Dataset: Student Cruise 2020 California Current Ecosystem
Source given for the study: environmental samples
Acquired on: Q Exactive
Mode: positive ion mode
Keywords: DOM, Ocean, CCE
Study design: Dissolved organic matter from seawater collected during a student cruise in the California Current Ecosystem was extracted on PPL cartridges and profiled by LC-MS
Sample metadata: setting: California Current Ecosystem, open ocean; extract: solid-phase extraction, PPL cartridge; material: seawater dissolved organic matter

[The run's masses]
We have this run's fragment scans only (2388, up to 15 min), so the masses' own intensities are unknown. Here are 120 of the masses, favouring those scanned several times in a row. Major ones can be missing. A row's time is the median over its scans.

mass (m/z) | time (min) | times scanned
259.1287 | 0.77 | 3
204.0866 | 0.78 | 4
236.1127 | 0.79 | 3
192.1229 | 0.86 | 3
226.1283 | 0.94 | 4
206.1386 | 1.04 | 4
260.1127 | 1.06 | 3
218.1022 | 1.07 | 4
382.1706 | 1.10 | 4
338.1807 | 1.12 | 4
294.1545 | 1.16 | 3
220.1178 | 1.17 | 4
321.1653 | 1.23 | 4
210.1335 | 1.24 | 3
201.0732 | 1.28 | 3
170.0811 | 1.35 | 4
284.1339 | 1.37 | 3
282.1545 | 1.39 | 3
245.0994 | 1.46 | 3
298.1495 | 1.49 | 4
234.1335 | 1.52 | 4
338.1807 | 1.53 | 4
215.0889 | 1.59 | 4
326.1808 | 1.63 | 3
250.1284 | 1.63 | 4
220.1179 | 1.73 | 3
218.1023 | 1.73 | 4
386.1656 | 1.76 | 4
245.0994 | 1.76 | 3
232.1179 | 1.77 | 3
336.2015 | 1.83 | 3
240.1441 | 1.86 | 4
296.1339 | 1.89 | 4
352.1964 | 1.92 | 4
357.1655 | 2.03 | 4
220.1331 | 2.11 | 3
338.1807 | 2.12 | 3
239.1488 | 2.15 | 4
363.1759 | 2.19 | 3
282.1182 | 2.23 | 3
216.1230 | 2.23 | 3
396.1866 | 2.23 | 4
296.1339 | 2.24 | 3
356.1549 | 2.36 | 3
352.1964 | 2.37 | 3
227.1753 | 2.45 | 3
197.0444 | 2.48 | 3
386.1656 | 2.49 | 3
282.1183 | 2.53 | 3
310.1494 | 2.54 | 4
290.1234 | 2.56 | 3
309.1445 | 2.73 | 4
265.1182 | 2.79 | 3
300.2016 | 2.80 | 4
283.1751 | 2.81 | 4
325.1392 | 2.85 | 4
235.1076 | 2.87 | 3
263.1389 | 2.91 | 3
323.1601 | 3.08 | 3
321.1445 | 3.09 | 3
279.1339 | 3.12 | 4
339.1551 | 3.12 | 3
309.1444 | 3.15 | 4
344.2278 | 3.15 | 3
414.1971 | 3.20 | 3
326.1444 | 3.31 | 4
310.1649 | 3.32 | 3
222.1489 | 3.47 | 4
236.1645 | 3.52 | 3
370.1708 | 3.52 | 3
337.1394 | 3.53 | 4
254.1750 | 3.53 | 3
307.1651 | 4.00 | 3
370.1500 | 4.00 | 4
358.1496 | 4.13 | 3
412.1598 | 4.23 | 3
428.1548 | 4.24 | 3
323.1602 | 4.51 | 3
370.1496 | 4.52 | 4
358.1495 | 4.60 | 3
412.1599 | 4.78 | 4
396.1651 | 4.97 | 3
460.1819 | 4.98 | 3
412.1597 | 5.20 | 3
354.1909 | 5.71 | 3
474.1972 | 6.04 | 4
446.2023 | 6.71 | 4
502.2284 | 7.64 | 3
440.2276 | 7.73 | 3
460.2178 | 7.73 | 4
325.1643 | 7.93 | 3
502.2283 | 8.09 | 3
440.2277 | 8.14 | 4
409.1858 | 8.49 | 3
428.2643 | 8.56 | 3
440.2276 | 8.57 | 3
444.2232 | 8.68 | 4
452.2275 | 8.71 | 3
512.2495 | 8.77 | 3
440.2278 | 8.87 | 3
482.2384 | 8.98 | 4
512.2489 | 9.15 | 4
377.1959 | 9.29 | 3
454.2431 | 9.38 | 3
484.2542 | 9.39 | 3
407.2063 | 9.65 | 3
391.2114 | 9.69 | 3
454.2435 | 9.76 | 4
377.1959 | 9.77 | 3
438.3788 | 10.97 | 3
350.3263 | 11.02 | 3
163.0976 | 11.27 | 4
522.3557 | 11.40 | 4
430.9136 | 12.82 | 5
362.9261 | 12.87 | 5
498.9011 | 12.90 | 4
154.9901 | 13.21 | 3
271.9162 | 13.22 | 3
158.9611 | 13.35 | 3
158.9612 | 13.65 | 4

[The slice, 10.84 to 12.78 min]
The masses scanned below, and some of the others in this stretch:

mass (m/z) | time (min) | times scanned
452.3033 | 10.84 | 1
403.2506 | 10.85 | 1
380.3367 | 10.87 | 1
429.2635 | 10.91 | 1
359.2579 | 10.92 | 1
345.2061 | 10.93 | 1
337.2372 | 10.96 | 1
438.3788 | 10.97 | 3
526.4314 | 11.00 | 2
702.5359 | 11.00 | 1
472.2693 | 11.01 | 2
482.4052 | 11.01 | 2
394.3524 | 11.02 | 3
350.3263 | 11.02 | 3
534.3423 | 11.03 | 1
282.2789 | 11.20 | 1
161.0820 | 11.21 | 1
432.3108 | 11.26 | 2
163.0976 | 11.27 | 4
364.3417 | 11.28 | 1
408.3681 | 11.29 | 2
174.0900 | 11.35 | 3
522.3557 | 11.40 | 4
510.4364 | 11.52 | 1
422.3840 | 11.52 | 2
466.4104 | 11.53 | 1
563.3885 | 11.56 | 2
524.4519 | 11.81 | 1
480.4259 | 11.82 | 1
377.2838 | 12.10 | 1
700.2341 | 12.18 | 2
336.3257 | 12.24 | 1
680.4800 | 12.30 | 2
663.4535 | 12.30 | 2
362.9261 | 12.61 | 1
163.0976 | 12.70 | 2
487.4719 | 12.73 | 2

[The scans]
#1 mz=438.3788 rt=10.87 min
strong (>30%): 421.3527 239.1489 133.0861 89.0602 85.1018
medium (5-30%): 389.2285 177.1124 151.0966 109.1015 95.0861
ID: C23H52NO6+; most likely C23H48O6 as [M+NH4]+. No structure assigned. Class: Organooxygen compounds.

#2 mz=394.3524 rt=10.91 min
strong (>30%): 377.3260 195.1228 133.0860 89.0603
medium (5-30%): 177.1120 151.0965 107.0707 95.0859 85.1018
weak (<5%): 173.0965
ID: C21H48NO5+; most likely C21H44O5 as [M+NH4]+. No structure assigned. Class: Organooxygen compounds.
Candidates for C21H44O5 [M+NH4]+, with the chance of each: 2-[2-[2-(2-tridecoxyethoxy)ethoxy]ethoxy]ethanol, CCCCCCCCCCCCCOCCOCCOCCOCCO 13% | 2-[2-[2-(2-tridecan-7-yloxyethoxy)ethoxy]ethoxy]ethanol, CCCCCCC(CCCCCC)OCCOCCOCCOCCO 6% | CCCCCCCCCCCC(C)OCCOCCOCCOCCO (in silico) 4% | not listed 77%

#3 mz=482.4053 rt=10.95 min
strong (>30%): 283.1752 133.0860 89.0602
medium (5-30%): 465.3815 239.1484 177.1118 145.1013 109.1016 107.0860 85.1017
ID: C25H56NO7+; most likely C25H52O7 as [M+NH4]+. No structure assigned. Class: Organooxygen compounds.

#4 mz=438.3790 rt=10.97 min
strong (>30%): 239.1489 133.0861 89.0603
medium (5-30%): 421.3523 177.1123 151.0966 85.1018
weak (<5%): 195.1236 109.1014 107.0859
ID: C23H52NO6+; most likely C23H48O6 as [M+NH4]+. No structure assigned.

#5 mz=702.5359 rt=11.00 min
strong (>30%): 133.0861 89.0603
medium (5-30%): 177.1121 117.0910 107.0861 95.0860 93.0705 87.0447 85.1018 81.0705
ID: C35H76NO12+; most likely C35H72O12 as [M+NH4]+. No structure assigned.
Candidates for C35H72O12 [M+NH4]+, with the chance of each: CCCCCCCCCCCCCOCCOCCOCCOCCOCCOCCOCCOCCOCCOCCOCCO 47% | CC(C)CCCCCCCCCCOCCOCCOCCOCCOCCOCCOCCOCCOCCOCCOCCO 4% | not listed 49%

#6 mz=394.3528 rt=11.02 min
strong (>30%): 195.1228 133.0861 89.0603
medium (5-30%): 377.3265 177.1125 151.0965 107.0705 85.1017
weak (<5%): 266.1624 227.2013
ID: Fragment formulas: 377.3265 C21H45O5+, 195.1228 C8H19O5+. C21H48NO5+; most likely C21H44O5 as [M+NH4]+. No structure assigned. Class: Organooxygen compounds.
Candidates for C21H44O5 [M+NH4]+, with the chance of each: 2-[2-[2-(2-tridecoxyethoxy)ethoxy]ethoxy]ethanol, CCCCCCCCCCCCCOCCOCCOCCOCCO 13% | 2-[2-[2-(2-tridecan-7-yloxyethoxy)ethoxy]ethoxy]ethanol, CCCCCCC(CCCCCC)OCCOCCOCCOCCO 6% | CCCCCCCCCCCC(C)OCCOCCOCCOCCO (in silico) 4% | not listed 77%

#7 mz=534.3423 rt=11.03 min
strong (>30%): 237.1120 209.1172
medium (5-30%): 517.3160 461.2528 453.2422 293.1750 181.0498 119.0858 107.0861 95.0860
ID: C30H48NO7+; most likely C30H44O7 as [M+NH4]+. No structure assigned.

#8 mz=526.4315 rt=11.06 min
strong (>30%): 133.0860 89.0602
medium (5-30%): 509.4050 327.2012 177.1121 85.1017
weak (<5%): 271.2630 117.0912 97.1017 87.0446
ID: Fragment formulas: 509.4050 C27H57O8+, 271.2630 C17H35O2+, 117.0912 C6H13O2+, 85.1017 C6H13+. C27H60NO8+; most likely C27H56O8 as [M+NH4]+. No structure assigned. Class: Organooxygen compounds.
Candidates for C27H56O8 [M+NH4]+, with the chance of each: CCCCCCCCCCCCCOCCOCCOCCOCCOCCOCCOCCO 19% | CCCCCCCCCCCC(C)OCCOCCOCCOCCOCCOCCOCCO (in silico) 10% | not listed 71%

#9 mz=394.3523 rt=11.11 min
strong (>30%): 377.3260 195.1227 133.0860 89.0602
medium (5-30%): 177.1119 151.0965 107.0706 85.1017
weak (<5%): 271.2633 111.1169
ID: C21H48NO5+; most likely C21H44O5 as [M+NH4]+. No structure assigned. Class: Organooxygen compounds.
Candidates for C21H44O5 [M+NH4]+, with the chance of each: 2-[2-[2-(2-tridecoxyethoxy)ethoxy]ethoxy]ethanol, CCCCCCCCCCCCCOCCOCCOCCOCCO 13% | 2-[2-[2-(2-tridecan-7-yloxyethoxy)ethoxy]ethoxy]ethanol, CCCCCCC(CCCCCC)OCCOCCOCCOCCO 6% | CCCCCCCCCCCC(C)OCCOCCOCCOCCO (in silico) 4% | not listed 77%

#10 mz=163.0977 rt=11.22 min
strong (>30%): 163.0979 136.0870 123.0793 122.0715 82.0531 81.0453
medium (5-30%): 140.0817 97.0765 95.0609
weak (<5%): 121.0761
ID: Composition C8H11N4+; not identified further.

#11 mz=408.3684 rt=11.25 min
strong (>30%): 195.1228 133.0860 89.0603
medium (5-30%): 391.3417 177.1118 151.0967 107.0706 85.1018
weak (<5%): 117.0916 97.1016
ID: Fragment formulas: 195.1228 C8H19O5+, 151.0967 C6H15O4+, 107.0706 C4H11O3+, 85.1018 C6H13+. [M+NH4]+ of C22H46O5; a weak lead is 2-[2-[2-(2-tetradecoxyethoxy)ethoxy]ethoxy]ethanol, CCCCCCCCCCCCCCOCCOCCOCCOCCO or something close to it. Class: Organooxygen compounds.

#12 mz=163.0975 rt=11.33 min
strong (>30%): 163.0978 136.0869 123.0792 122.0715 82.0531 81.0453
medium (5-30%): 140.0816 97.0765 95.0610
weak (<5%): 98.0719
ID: Composition C8H11N4+; not identified further.

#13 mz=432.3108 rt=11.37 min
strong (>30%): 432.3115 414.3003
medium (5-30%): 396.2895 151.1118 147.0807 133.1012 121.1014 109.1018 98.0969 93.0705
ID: Assigned ions: 414.3003 C26H40NO3+, 151.1118 C10H15O+, 109.1018 C8H13+. Composition C26H42NO4+; not identified further.

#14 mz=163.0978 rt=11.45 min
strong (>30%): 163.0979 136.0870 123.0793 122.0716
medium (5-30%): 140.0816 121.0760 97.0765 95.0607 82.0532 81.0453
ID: Composition C8H11N4+; not identified further.

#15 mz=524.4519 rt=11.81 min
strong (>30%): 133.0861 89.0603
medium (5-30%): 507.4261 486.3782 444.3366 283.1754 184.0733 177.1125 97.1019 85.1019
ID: [M+NH4]+ of C28H58O7; a weak lead is CCCCCCCCCCCCCCCCOCCOCCOCCOCCOCCOCCO or something close to it. Class: Organooxygen compounds.

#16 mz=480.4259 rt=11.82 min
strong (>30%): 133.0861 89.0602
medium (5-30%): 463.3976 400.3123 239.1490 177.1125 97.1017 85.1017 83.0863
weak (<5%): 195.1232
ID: Fragments: 239.1490 C10H23O6+, 97.1017 C7H13+, 85.1017 C6H13+, 83.0863 C6H11+. [M+NH4]+ of C26H54O6; a weak lead is 2-[2-[2-[2-(2-hexadecoxyethoxy)ethoxy]ethoxy]ethoxy]ethanol, CCCCCCCCCCCCCCCCOCCOCCOCCOCCOCCO or something close to it. Class: Organooxygen compounds.

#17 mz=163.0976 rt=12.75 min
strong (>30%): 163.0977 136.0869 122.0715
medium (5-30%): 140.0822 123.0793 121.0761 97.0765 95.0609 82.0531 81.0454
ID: Composition C8H11N4+; not identified further.

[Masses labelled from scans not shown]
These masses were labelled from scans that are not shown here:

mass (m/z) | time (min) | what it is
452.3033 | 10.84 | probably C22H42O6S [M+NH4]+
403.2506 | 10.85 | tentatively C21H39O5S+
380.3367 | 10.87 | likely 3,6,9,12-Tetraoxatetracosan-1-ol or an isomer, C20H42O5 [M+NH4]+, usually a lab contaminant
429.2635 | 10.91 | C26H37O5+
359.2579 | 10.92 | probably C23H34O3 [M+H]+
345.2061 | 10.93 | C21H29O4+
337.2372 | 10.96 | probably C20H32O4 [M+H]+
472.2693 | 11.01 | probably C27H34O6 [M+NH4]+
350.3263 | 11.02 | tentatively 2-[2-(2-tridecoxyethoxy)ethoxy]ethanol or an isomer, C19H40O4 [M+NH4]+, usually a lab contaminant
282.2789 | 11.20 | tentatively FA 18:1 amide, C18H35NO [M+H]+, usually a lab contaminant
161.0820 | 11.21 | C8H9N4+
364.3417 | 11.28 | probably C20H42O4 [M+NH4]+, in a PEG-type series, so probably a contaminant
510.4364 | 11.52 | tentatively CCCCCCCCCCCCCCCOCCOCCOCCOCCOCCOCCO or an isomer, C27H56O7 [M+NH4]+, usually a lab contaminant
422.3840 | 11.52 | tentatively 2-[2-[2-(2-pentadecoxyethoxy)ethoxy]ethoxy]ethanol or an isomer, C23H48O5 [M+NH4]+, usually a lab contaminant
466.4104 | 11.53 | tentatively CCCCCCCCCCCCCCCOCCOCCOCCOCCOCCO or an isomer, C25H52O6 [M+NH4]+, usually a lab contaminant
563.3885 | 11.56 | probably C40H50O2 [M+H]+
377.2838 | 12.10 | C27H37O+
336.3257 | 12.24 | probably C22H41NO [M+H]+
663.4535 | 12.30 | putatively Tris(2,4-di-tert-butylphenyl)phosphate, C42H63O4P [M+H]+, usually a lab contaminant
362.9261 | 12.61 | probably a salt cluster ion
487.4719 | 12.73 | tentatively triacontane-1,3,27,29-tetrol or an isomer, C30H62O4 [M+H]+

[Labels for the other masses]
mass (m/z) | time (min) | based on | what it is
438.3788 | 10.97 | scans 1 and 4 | probably C23H48O6 [M+NH4]+, in a PEG-type series, so probably a contaminant
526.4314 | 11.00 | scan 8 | probably C27H56O8 [M+NH4]+, in a PEG-type series, so probably a contaminant
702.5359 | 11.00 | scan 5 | probably C35H72O12 [M+NH4]+
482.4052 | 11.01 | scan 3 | probably C25H52O7 [M+NH4]+, in a PEG-type series, so probably a contaminant
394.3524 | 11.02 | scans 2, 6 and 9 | probably C21H44O5 [M+NH4]+, in a PEG-type series, so probably a contaminant
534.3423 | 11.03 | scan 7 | probably C30H44O7 [M+NH4]+
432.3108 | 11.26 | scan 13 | C26H42NO4+
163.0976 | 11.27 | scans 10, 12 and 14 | C8H11N4+
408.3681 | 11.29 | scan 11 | tentatively 2-[2-[2-(2-tetradecoxyethoxy)ethoxy]ethoxy]ethanol or an isomer, C22H46O5 [M+NH4]+, usually a lab contaminant
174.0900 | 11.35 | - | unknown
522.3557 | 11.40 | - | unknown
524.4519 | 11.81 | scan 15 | tentatively CCCCCCCCCCCCCCCCOCCOCCOCCOCCOCCOCCO or an isomer, C28H58O7 [M+NH4]+, usually a lab contaminant
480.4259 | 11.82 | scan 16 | tentatively 2-[2-[2-[2-(2-hexadecoxyethoxy)ethoxy]ethoxy]ethoxy]ethanol or an isomer, C26H54O6 [M+NH4]+, usually a lab contaminant
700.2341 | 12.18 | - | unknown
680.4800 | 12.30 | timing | probably [M+NH4]+ of the molecule that gives 663.4535 (putatively Tris(2,4-di-tert-butylphenyl)phosphate), usually a lab contaminant
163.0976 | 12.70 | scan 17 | C8H11N4+

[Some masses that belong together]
- At 12.30 min, 2 masses probably come from one molecule, putatively Tris(2,4-di-tert-butylphenyl)phosphate (C42H63O4P), usually a lab contaminant: 663.4535 [M+H]+ and 680.4800 [M+NH4]+.